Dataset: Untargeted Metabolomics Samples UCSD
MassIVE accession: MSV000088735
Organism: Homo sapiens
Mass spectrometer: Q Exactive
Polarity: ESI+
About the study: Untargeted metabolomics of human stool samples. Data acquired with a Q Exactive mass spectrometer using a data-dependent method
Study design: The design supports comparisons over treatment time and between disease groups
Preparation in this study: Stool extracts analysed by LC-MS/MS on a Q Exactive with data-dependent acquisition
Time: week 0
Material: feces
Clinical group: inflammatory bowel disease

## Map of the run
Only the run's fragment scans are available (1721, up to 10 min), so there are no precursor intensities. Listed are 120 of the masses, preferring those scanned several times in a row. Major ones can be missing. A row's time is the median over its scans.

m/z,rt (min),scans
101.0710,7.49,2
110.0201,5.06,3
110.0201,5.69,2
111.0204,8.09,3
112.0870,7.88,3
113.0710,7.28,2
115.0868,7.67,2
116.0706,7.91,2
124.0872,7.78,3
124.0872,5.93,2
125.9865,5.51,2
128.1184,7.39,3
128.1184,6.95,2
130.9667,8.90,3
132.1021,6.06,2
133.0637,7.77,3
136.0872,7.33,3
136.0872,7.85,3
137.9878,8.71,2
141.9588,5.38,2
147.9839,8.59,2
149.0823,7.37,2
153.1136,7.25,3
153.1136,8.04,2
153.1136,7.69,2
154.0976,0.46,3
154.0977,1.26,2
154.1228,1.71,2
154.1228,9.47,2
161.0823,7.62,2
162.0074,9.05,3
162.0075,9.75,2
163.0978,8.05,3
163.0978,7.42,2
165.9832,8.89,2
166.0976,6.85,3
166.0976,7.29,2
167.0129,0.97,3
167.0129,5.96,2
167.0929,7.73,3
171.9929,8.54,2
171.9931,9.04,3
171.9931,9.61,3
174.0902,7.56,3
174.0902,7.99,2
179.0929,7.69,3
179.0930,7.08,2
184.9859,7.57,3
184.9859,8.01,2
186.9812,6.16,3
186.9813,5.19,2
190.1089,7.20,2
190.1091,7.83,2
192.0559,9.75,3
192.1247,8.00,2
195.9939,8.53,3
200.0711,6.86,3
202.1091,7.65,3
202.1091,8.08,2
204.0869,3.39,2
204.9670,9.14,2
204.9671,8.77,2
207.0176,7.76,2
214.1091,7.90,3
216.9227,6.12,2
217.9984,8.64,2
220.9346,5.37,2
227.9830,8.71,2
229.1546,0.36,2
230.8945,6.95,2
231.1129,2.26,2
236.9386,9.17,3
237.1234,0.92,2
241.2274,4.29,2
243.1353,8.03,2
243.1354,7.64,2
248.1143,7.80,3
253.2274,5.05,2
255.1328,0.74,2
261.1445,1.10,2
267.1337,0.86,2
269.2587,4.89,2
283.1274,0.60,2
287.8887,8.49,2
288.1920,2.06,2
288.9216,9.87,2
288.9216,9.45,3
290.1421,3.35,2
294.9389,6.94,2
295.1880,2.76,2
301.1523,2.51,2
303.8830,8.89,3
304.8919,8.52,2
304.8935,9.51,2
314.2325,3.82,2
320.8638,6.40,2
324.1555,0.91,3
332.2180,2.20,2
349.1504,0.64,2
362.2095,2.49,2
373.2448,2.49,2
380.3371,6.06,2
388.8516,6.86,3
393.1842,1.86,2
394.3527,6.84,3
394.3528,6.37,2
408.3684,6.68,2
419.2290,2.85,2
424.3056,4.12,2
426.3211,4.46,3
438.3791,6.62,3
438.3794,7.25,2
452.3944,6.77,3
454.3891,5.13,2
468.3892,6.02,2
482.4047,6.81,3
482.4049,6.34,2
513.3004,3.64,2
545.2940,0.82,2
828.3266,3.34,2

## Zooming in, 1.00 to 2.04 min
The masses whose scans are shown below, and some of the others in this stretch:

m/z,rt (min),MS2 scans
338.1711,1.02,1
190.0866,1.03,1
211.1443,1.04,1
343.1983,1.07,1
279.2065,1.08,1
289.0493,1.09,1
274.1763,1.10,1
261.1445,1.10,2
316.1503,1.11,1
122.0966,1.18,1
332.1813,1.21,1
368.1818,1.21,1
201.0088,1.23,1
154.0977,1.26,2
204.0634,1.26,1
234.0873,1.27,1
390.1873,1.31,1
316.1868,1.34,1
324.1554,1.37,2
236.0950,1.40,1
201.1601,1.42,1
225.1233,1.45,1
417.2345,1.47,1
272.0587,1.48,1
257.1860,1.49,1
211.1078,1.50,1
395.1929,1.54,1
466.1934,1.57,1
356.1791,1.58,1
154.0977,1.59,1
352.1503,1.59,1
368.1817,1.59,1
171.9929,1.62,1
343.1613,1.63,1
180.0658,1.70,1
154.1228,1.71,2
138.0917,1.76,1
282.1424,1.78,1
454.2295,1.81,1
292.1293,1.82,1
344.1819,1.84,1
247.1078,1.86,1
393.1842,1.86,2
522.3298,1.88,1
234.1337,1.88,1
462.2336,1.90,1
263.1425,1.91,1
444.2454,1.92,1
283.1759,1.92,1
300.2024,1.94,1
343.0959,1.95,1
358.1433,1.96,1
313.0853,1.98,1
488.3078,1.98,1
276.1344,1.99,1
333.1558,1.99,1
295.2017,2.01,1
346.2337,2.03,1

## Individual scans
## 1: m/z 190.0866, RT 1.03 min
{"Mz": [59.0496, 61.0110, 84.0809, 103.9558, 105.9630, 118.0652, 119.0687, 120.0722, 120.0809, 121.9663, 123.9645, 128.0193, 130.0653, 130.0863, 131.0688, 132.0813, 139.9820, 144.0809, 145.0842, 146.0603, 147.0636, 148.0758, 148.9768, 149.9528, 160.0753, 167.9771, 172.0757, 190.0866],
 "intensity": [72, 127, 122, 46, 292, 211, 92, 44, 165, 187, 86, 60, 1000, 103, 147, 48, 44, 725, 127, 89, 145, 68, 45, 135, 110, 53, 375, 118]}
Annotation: C11H12NO2+; most likely C11H11NO2 as [M+H]+. No structure assigned. Confidence 0.93. Likely class: Indoles and derivatives.
Peak formulas, by exact mass: 59.0496 C3H7O+; 118.0652 C8H8N+ (loss of C3H4O2); 120.0809 C8H10N+ (loss of C3H2O2); 130.0653 C9H8N+ (loss of C2H4O2); 132.0813 C9H10N+ (loss of C2H2O2); 144.0809 C10H10N+ (loss of CH2O2); 146.0603 C9H8NO+ (loss of C2H4O); 148.0758 C9H10NO+ (loss of C2H2O); 160.0753 C10H10NO+ (loss of CH2O); 172.0757 C11H10NO+ (loss of H2O); 190.0866 C11H12NO2+ (precursor)
Ranked candidates for C11H11NO2 [M+H]+: 2-hydroxy-3-(1H-indol-3-yl)propanal, O=CC(O)Cc1c[nH]c2ccccc12, p=0.40; Indole-3-propionic acid, O=C(O)CCc1c[nH]c2ccccc12, p=0.08; 1-hydroxy-1-(1H-indol-3-yl)propan-2-one, CC(=O)C(O)c1c[nH]c2ccccc12, p=0.03; 2-hydroxy-3-(1H-indol-2-yl)propanal, O=CC(O)Cc1cc2ccccc2[nH]1, p=0.03; not listed, p=0.46

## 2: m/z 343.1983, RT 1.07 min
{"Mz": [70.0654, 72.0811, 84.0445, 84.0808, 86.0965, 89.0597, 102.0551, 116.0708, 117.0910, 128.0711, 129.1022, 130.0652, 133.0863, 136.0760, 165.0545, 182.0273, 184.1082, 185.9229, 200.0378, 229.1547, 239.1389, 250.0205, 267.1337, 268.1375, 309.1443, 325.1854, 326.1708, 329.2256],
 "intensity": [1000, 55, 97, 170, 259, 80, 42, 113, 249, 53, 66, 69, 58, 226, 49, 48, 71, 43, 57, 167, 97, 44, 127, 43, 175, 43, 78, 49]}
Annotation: C15H27N4O5+; most likely C15H26N4O5 as [M+H]+. No structure assigned. Confidence 0.94.
Peak formulas, by exact mass: 70.0654 C4H8N+; 72.0811 C4H10N+; 84.0445 C4H6NO+; 84.0808 C5H10N+; 86.0965 C5H12N+; 89.0597 C4H9O2+; 102.0551 C4H8NO2+; 116.0708 C5H10NO2+; 117.0910 C6H13O2+; 128.0711 C6H10NO2+; 129.1022 C6H13N2O+; 130.0652 C9H8N+; 133.0863 C6H13O3+; 136.0760 C8H10NO+; 165.0545 C9H9O3+; 184.1082 C8H14N3O2+; 229.1547 C11H21N2O3+; 239.1389 C12H19N2O3+; 267.1337 C13H19N2O4+ (loss of C2H8N2O); 326.1708 C15H24N3O5+ (loss of NH3)

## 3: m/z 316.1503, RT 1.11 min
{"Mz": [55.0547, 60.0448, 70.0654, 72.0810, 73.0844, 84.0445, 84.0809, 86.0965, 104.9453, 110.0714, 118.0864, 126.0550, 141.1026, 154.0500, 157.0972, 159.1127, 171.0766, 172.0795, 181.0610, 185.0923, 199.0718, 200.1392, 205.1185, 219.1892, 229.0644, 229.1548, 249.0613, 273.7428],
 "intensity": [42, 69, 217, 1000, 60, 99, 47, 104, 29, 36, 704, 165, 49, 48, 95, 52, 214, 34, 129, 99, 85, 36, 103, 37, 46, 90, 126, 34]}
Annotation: Composition C13H22N3O6+; not identified further. Confidence 0.99.
Peak formulas, by exact mass: 55.0547 C4H7+; 60.0448 C2H6NO+; 70.0654 C4H8N+; 72.0810 C4H10N+; 84.0445 C4H6NO+; 84.0809 C5H10N+; 86.0965 C5H12N+; 118.0864 C5H12NO2+; 126.0550 C6H8NO2+; 141.1026 C7H13N2O+; 154.0500 C7H8NO3+; 157.0972 C7H13N2O2+; 159.1127 C7H15N2O2+; 171.0766 C7H11N2O3+; 181.0610 C8H9N2O3+; 185.0923 C8H13N2O3+; 199.0718 C8H11N2O4+; 205.1185 C8H17N2O4+; 229.1548 C11H21N2O3+ (loss of C2HNO3)

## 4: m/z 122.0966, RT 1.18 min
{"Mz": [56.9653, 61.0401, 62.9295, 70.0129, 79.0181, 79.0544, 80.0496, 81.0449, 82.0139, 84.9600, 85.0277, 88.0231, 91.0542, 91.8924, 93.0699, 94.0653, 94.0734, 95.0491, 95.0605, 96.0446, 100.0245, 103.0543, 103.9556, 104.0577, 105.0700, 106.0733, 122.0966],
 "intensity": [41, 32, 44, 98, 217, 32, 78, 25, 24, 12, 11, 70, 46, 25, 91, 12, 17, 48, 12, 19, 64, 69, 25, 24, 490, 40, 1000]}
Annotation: C8H12N+; most likely C8H11N as [M+H]+. No structure assigned. Confidence 0.96.
Peak formulas, by exact mass: 79.0544 C6H7+ (loss of C2H5N); 80.0496 C5H6N+ (loss of C3H6); 91.0542 C7H7+ (loss of CH5N); 93.0699 C7H9+ (loss of CH3N); 105.0700 C8H9+ (loss of NH3); 122.0966 C8H12N+ (precursor)
Ranked candidates for C8H11N [M+H]+: Phenethylamine, NCCc1ccccc1, p=0.18; 2-methyl-6-methylidenecyclohexa-2,4-dien-1-amine, C=C1C=CC=C(C)C1N, p=0.04; not listed, p=0.78

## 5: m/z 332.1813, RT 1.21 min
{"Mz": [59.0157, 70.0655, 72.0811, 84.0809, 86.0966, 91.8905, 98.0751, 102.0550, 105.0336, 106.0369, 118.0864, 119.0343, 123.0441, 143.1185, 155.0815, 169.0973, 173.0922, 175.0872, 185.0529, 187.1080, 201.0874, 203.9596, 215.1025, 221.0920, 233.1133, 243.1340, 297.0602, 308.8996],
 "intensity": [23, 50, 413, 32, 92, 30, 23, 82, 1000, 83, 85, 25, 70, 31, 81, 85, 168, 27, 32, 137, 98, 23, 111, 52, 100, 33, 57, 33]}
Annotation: C14H26N3O6+; most likely C14H25N3O6 as [M+H]+. No structure assigned. Confidence 0.98.
Peak formulas, by exact mass: 70.0655 C4H8N+; 72.0811 C4H10N+; 86.0966 C5H12N+; 102.0550 C4H8NO2+; 105.0336 C7H5O+; 118.0864 C5H12NO2+; 123.0441 C7H7O2+; 155.0815 C7H11N2O2+; 169.0973 C8H13N2O2+; 173.0922 C7H13N2O3+; 187.1080 C8H15N2O3+; 201.0874 C8H13N2O4+; 215.1025 C9H15N2O4+; 221.0920 C11H13N2O3+; 233.1133 C9H17N2O5+ (loss of C5H9NO)
Ranked candidates for C14H25N3O6 [M+H]+: Asp-Val-Val, CC(C)C(NC(=O)C(NC(=O)C(N)CC(=O)O)C(C)C)C(=O)O, p=0.06; Val-Asp-Val, CC(C)C(N)C(=O)NC(CC(=O)O)C(=O)NC(C(=O)O)C(C)C, p=0.04; not listed, p=0.90

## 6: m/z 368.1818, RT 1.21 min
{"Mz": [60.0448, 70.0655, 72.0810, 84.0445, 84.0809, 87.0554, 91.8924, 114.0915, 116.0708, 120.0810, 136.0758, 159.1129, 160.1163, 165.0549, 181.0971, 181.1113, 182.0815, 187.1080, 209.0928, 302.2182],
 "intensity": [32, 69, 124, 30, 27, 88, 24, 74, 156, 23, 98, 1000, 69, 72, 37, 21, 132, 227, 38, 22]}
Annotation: C17H26N3O6+; most likely C17H25N3O6 as [M+H]+. No structure assigned. Confidence 0.98. Likely class: Polypeptides.
Peak formulas, by exact mass: 70.0655 C4H8N+; 72.0810 C4H10N+; 87.0554 C3H7N2O+; 114.0915 C6H12NO+; 116.0708 C5H10NO2+; 136.0758 C8H10NO+; 159.1129 C7H15N2O2+; 165.0549 C9H9O3+; 182.0815 C9H12NO3+; 187.1080 C8H15N2O3+
Ranked candidates for C17H25N3O6 [M+H]+: Ser-Val-Tyr, CC(C)C(NC(=O)C(N)CO)C(=O)NC(Cc1ccc(O)cc1)C(=O)O, p=0.49; not listed, p=0.51

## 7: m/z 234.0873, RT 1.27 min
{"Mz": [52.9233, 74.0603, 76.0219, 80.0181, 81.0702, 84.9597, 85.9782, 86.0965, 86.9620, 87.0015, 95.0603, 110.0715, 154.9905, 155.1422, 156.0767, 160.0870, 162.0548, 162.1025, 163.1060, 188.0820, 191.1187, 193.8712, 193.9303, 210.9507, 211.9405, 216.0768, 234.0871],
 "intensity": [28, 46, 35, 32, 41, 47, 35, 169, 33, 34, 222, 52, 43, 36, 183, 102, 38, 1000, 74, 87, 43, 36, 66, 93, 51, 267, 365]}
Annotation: Composition C11H12N3O3+; not identified further. Confidence 0.97.
Peak formulas, by exact mass: 74.0603 C3H8NO+; 81.0702 C6H9+; 95.0603 C5H7N2+; 110.0715 C5H8N3+; 160.0870 C9H10N3+ (loss of C2H2O3); 162.1025 C9H12N3+ (loss of C2O3); 188.0820 C10H10N3O+ (loss of CH2O2); 216.0768 C11H10N3O2+ (loss of H2O); 234.0871 C11H12N3O3+ (precursor)
Ranked candidates for C11H11N3O3 [M+H]+: O=Cc1cccn1C(Cc1cnc[nH]1)C(=O)O (in silico), p=0.16; not listed, p=0.84

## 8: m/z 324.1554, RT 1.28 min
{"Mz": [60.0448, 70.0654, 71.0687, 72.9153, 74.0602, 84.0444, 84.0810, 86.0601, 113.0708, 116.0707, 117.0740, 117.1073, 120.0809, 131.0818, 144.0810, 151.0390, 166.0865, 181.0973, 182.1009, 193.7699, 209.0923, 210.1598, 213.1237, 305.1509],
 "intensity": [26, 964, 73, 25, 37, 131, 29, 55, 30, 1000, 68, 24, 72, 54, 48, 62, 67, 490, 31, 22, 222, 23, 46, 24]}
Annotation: C15H22N3O5+; most likely C15H21N3O5 as [M+H]+. No structure assigned. Confidence 0.96.
Peak formulas, by exact mass: 70.0654 C4H8N+; 84.0444 C4H6NO+; 86.0601 C4H8NO+; 116.0707 C5H10NO2+; 120.0809 C8H10N+; 131.0818 C5H11N2O2+; 144.0810 C10H10N+; 151.0390 C8H7O3+; 166.0865 C9H12NO2+; 181.0973 C9H13N2O2+; 209.0923 C10H13N2O3+; 213.1237 C10H17N2O3+
Ranked candidates: O=C1CCC(C(=O)N2CCCC2C(=O)N2CCCC2C(=O)O)N1 as [M+H]+ (in silico), p=0.23; Glu-Pro-Pro, NC(CCC(=O)O)C(=O)N1CCCC1C(=O)N1CCCC1C(=O)O as [M+H-H2O]+, p=0.05; not listed, p=0.72

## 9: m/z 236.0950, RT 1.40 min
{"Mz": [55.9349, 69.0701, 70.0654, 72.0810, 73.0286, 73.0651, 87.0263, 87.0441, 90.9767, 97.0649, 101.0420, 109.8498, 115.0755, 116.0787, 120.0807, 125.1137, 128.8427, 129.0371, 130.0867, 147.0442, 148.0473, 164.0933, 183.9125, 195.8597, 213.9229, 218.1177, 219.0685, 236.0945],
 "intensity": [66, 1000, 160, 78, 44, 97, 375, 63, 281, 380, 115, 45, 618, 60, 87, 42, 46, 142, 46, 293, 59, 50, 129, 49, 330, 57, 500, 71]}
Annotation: C9H18NO4S+; most likely C9H17NO4S as [M+H]+. No structure assigned. Confidence 0.96. Likely class: Carboxylic acids and derivatives.
Peak formulas, by exact mass: 69.0701 C5H9+; 70.0654 C4H8N+; 72.0810 C4H10N+; 73.0286 C3H5O2+; 73.0651 C4H9O+; 87.0263 C4H7S+; 87.0441 C4H7O2+; 97.0649 C6H9O+; 101.0420 C5H9S+; 115.0755 C6H11O2+; 120.0807 C8H10N+; 129.0371 C6H9OS+; 130.0867 C6H12NO2+; 219.0685 C9H15O4S+ (loss of NH3); 236.0945 C9H18NO4S+ (precursor)
Ranked candidates for C9H17NO4S [M+H]+: 6-(2-amino-2-carboxyethyl)sulfanylhexanoic acid, NC(CSCCCCCC(=O)O)C(=O)O, p=0.41; CCCC(CC(=O)O)SCC(N)C(=O)O (in silico), p=0.03; not listed, p=0.56

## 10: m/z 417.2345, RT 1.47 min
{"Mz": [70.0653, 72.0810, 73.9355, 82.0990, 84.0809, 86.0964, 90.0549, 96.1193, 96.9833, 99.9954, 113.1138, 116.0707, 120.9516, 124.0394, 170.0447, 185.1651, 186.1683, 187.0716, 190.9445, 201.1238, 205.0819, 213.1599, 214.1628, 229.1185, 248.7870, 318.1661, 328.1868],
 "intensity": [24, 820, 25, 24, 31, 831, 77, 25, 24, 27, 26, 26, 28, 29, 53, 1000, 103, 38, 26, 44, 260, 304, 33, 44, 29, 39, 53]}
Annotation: C18H33N4O7+; most likely C18H32N4O7 as [M+H]+. No structure assigned. Confidence 0.98. Likely class: Polypeptides.
Peak formulas, by exact mass: 72.0810 C4H10N+; 86.0964 C5H12N+; 90.0549 C3H8NO2+; 170.0447 C7H8NO4+; 185.1651 C10H21N2O+; 201.1238 C9H17N2O3+; 205.0819 C7H13N2O5+; 213.1599 C11H21N2O2+; 229.1185 C10H17N2O4+; 328.1868 C15H26N3O5+ (loss of C3H7NO2)

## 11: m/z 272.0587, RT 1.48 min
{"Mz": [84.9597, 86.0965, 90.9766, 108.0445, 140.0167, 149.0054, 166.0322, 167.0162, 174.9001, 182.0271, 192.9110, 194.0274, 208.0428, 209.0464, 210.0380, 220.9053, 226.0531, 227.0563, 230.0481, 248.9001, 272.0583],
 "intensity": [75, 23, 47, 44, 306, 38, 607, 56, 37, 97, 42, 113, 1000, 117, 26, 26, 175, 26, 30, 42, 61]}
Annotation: C11H14NO5S+; most likely C11H13NO5S as [M+H]+. No structure assigned. Confidence 0.99.
Peak formulas, by exact mass: 108.0445 C6H6NO+; 140.0167 C6H6NOS+; 166.0322 C8H8NOS+; 167.0162 C8H7O2S+; 182.0271 C8H8NO2S+ (loss of C3H6O3); 194.0274 C9H8NO2S+ (loss of C2H6O3); 208.0428 C10H10NO2S+ (loss of CH2O2 + H2O); 226.0531 C10H12NO3S+ (loss of CH2O2); 272.0583 C11H14NO5S+ (precursor)
Ranked candidates for C11H13NO5S [M+H]+: CC(=O)Nc1ccc(O)c(SCC(O)C(=O)O)c1 (in silico), p=0.22; not listed, p=0.78

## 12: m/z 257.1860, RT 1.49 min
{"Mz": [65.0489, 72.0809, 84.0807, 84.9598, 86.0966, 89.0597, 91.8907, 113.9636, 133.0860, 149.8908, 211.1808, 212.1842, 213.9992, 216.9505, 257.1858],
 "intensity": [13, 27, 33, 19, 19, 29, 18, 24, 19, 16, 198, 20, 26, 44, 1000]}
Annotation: Composition C13H25N2O3+; not identified further. Confidence 0.99. Likely class: Carboxylic acids and derivatives.
Peak formulas, by exact mass: 72.0809 C4H10N+; 84.0807 C5H10N+; 86.0966 C5H12N+; 211.1808 C12H23N2O+ (loss of CH2O2); 257.1858 C13H25N2O3+ (precursor)

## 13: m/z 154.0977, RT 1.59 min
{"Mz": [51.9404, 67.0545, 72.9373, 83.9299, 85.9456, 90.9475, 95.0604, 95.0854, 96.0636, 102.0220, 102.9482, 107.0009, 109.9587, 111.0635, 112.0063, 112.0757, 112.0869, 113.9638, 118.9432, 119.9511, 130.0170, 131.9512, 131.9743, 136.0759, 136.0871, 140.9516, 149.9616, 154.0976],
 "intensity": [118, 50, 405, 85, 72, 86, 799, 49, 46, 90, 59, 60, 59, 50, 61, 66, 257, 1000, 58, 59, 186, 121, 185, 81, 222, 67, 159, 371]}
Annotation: Composition C7H12N3O+; not identified further.

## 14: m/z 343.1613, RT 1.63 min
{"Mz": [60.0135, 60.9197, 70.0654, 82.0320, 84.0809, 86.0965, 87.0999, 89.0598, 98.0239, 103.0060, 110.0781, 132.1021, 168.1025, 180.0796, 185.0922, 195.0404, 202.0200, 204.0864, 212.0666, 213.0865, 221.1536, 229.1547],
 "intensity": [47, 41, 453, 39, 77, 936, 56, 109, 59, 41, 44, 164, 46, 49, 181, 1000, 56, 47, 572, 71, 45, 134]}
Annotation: C14H23N4O6+; most likely C14H22N4O6 as [M+H]+. No structure assigned. Confidence 0.96. Likely class: Carboxylic acids and derivatives.
Peak formulas, by exact mass: 70.0654 C4H8N+; 84.0809 C5H10N+; 86.0965 C5H12N+; 89.0598 C4H9O2+; 98.0239 C4H4NO2+; 132.1021 C6H14NO2+; 168.1025 C9H14NO2+; 185.0922 C8H13N2O3+; 195.0404 C8H7N2O4+; 204.0864 C8H14NO5+; 212.0666 C8H10N3O4+; 213.0865 C9H13N2O4+; 229.1547 C11H21N2O3+

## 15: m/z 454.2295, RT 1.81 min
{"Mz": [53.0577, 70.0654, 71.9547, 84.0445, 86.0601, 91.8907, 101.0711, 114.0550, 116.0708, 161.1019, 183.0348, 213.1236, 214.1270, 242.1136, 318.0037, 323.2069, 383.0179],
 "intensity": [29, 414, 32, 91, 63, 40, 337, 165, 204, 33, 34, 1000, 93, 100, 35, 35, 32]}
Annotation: C20H32N5O7+; most likely C20H31N5O7 as [M+H]+. No structure assigned. Confidence 0.97. Likely class: Polypeptides.
Peak formulas, by exact mass: 70.0654 C4H8N+; 84.0445 C4H6NO+; 86.0601 C4H8NO+; 101.0711 C4H9N2O+; 114.0550 C5H8NO2+; 116.0708 C5H10NO2+; 213.1236 C10H17N2O3+; 242.1136 C10H16N3O4+
Ranked candidates for C20H31N5O7 [M+H]+: CC(=O)NC(C)C(=O)NC(CCC(N)=O)C(=O)N1CCCC1C(=O)N1CCCC1C(=O)O (in silico), p=0.22; not listed, p=0.78

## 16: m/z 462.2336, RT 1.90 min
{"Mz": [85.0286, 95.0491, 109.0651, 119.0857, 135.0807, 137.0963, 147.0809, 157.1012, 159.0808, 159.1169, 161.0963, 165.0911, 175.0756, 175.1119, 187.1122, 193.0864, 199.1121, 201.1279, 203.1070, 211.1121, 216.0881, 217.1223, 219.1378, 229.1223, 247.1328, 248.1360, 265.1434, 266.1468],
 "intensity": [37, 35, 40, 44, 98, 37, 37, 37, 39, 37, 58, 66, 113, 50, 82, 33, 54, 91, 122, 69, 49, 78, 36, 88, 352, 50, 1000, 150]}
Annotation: C21H36NO10+; most likely C21H32O10 as [M+NH4]+. No structure assigned. Confidence 0.99. Likely class: Prenol lipids.
Peak formulas, by exact mass: 119.0857 C9H11+; 135.0807 C9H11O+; 161.0963 C11H13O+; 165.0911 C10H13O2+; 175.0756 C11H11O2+; 175.1119 C12H15O+; 187.1122 C13H15O+; 199.1121 C14H15O+; 201.1279 C14H17O+; 203.1070 C13H15O2+; 211.1121 C15H15O+; 217.1223 C14H17O2+; 229.1223 C15H17O2+; 247.1328 C15H19O3+; 265.1434 C15H21O4+
Ranked candidates for C21H32O10 [M+NH4]+: dihydrophaseic acid 4-O-glucoside, CC(C=CC1(O)C2(C)COC1(C)CC(OC1OC(CO)C(O)C(O)C1O)C2)=CC(=O)O, p=0.28; CC1C2(OC3OC(CO)C(O)C(O)C3O)CC34CC(=O)OC3(CC(O)C4C)C1(C)CO2, p=0.05; not listed, p=0.67

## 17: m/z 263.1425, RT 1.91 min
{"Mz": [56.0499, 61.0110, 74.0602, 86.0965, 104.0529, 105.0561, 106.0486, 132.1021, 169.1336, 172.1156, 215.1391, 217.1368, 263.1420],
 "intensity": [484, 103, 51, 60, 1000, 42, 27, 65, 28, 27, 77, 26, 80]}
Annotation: Composition C11H23N2O3S+; not identified further. Confidence 1.00. Likely class: Carboxylic acids and derivatives.
Peak formulas, by exact mass: 56.0499 C3H6N+; 61.0110 C2H5S+; 74.0602 C3H8NO+; 86.0965 C5H12N+; 104.0529 C4H10NS+; 132.1021 C6H14NO2+; 215.1391 C10H19N2O3+ (loss of CH4S); 263.1420 C11H23N2O3S+ (precursor)

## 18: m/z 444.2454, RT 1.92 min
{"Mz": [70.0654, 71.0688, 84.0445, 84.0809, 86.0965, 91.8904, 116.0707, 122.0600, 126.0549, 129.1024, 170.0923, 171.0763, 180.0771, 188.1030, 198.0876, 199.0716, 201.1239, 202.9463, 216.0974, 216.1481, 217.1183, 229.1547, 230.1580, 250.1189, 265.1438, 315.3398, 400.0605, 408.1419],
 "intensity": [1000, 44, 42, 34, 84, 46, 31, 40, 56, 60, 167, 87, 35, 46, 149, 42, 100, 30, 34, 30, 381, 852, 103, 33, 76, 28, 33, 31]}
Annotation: C19H34N5O7+; most likely C19H33N5O7 as [M+H]+. No structure assigned. Confidence 0.94. Likely class: Polypeptides.
Peak formulas, by exact mass: 70.0654 C4H8N+; 84.0445 C4H6NO+; 86.0965 C5H12N+; 122.0600 C7H8NO+; 126.0549 C6H8NO2+; 129.1024 C6H13N2O+; 170.0923 C7H12N3O2+; 171.0763 C7H11N2O3+; 188.1030 C7H14N3O3+; 198.0876 C8H12N3O3+; 199.0716 C8H11N2O4+; 201.1239 C9H17N2O3+; 217.1183 C9H17N2O4+; 229.1547 C11H21N2O3+; 265.1438 C15H21O4+

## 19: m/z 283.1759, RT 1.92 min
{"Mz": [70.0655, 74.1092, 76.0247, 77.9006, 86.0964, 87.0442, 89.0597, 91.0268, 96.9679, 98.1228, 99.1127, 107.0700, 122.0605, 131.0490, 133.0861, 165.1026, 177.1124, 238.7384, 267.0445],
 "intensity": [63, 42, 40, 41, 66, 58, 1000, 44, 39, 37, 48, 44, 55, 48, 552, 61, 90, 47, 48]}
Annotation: [M+H]+ of C12H26O7, probably Hexaethylene glycol, OCCOCCOCCOCCOCCOCCO. Confidence 0.81. Likely class: Organooxygen compounds. A better scan would help confirm this.
Peak formulas, by exact mass: 87.0442 C4H7O2+; 89.0597 C4H9O2+; 107.0700 C4H11O3+; 131.0490 C9H7O+; 133.0861 C6H13O3+; 177.1124 C8H17O4+
Ranked candidates for C12H26O7 [M+H]+: Hexaethylene glycol, OCCOCCOCCOCCOCCOCCO, p=0.81; not listed, p=0.19

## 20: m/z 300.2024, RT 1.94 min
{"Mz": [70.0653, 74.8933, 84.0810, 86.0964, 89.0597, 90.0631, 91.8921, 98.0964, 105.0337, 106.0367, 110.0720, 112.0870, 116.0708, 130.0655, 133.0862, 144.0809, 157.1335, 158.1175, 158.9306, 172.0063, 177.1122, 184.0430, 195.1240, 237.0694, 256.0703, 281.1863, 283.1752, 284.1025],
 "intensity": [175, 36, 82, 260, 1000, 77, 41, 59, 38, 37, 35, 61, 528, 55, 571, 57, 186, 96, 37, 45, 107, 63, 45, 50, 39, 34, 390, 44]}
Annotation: Elutes with scan 19, and together they fit one molecule, C12H26O7, as [M+H]+ there and [M+NH4]+ here. So this ion is probably C12H30NO7+.
Peak formulas, by exact mass: 89.0597 C4H9O2+; 133.0862 C6H13O3+; 158.1175 C8H16NO2+; 283.1752 C12H27O7+ (loss of NH3)

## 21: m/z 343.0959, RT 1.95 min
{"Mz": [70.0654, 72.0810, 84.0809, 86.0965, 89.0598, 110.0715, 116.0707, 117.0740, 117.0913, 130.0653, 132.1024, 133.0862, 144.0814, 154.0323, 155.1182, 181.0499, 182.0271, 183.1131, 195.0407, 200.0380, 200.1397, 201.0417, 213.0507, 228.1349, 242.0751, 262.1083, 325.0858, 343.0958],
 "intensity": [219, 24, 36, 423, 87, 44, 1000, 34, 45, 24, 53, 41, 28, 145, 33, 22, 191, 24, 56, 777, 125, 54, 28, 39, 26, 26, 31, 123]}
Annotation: C14H19N2O6S+; most likely C14H18N2O6S as [M+H]+. No structure assigned. Confidence 0.94. Likely class: Carboxylic acids and derivatives.
Peak formulas, by exact mass: 70.0654 C4H8N+; 86.0965 C5H12N+; 89.0598 C4H9O2+; 116.0707 C5H10NO2+; 117.0913 C6H13O2+; 132.1024 C6H14NO2+; 133.0862 C6H13O3+; 154.0323 C7H8NOS+; 182.0271 C8H8NO2S+; 195.0407 C8H7N2O4+; 200.0380 C8H10NO3S+; 343.0958 C14H19N2O6S+ (precursor)

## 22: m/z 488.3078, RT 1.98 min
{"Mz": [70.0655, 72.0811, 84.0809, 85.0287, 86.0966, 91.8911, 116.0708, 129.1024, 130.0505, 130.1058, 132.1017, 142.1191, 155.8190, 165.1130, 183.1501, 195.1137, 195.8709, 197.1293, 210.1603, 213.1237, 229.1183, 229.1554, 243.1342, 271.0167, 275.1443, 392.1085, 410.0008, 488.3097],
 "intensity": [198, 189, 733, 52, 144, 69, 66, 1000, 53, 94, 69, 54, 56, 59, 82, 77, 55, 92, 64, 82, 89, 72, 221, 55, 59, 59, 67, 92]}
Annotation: C22H42N5O7+; most likely C22H41N5O7 as [M+H]+. No structure assigned. Confidence 0.94.
Peak formulas, by exact mass: 70.0655 C4H8N+; 72.0811 C4H10N+; 84.0809 C5H10N+; 85.0287 C4H5O2+; 86.0966 C5H12N+; 116.0708 C5H10NO2+; 129.1024 C6H13N2O+; 130.0505 C5H8NO3+; 132.1017 C6H14NO2+; 183.1501 C10H19N2O+; 195.1137 C10H15N2O2+; 197.1293 C10H17N2O2+; 210.1603 C11H20N3O+; 213.1237 C10H17N2O3+; 229.1183 C10H17N2O4+; 229.1554 C11H21N2O3+; 243.1342 C11H19N2O4+; 488.3097 C22H42N5O7+ (precursor)

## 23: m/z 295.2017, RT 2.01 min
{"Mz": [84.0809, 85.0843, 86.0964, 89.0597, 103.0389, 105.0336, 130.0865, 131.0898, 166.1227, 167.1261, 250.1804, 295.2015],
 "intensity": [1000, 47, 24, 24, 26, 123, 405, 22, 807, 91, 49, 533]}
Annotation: Tentative composition C16H27N2O3+. Confidence 0.76.
Peak formulas, by exact mass: 84.0809 C5H10N+; 105.0336 C7H5O+; 130.0865 C6H12NO2+; 166.1227 C10H16NO+; 250.1804 C15H24NO2+ (loss of CH3NO); 295.2015 C16H27N2O3+ (precursor)

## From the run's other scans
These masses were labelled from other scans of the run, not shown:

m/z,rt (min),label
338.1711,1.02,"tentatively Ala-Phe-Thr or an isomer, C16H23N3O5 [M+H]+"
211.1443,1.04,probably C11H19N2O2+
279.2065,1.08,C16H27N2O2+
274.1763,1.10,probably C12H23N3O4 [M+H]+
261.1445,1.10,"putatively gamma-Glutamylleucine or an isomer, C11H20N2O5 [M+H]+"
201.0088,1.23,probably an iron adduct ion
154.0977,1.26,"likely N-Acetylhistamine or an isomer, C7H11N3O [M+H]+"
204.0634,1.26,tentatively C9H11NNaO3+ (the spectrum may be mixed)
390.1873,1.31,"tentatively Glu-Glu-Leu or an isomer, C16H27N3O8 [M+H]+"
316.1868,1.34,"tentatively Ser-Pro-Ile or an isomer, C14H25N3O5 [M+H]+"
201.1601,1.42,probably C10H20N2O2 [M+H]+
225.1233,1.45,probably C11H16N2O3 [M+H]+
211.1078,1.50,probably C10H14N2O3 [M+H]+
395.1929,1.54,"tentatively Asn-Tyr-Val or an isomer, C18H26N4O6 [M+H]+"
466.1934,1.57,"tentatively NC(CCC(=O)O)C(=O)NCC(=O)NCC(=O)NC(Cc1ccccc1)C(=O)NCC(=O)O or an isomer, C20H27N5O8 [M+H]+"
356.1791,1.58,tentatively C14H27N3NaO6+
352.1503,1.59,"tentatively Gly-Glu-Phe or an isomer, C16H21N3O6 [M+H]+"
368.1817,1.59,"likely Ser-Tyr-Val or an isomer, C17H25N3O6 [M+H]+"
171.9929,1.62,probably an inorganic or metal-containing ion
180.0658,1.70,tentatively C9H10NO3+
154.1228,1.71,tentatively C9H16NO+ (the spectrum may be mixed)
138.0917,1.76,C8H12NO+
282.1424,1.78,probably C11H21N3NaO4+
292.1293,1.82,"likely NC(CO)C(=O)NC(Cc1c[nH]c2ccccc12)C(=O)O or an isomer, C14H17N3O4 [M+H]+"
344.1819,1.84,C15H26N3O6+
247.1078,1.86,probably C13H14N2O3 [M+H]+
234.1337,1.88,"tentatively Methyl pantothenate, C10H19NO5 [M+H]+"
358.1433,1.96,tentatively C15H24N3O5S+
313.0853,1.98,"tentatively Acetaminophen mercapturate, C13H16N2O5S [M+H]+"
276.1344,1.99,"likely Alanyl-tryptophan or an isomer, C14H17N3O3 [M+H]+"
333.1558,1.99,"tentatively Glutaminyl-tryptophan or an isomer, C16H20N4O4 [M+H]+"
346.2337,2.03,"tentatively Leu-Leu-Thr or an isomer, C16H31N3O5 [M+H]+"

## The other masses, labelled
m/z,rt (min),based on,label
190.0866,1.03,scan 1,probably C11H11NO2 [M+H]+
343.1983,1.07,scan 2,probably C15H26N4O5 [M+H]+
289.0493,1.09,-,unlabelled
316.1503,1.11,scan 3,C13H22N3O6+
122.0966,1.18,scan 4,probably C8H11N [M+H]+
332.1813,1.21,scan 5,probably C14H25N3O6 [M+H]+
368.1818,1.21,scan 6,probably C17H25N3O6 [M+H]+
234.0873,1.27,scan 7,C11H12N3O3+
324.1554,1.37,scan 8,probably C15H21N3O5 [M+H]+
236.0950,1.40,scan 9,probably C9H17NO4S [M+H]+
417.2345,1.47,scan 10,probably C18H32N4O7 [M+H]+
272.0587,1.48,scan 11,probably C11H13NO5S [M+H]+
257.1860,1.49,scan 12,C13H25N2O3+
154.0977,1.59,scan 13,probably C7H12N3O+
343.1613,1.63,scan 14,probably C14H22N4O6 [M+H]+
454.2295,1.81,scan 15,probably C20H31N5O7 [M+H]+
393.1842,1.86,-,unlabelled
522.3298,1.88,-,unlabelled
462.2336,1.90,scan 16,probably C21H32O10 [M+NH4]+
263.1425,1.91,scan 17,C11H23N2O3S+
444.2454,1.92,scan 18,probably C19H33N5O7 [M+H]+
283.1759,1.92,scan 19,"likely Hexaethylene glycol, C12H26O7 [M+H]+, usually a lab contaminant"
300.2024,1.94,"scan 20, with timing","probably [M+NH4]+ of the molecule that gives 283.1759 (likely Hexaethylene glycol), usually a lab contaminant"
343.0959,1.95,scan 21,probably C14H18N2O6S [M+H]+
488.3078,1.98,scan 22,probably C22H41N5O7 [M+H]+
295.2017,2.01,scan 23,tentatively C16H27N2O3+

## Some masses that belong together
- At 1.92 min, 2 masses probably come from one molecule, likely Hexaethylene glycol (C12H26O7), usually a lab contaminant: 283.1759 [M+H]+ and 300.2024 [M+NH4]+.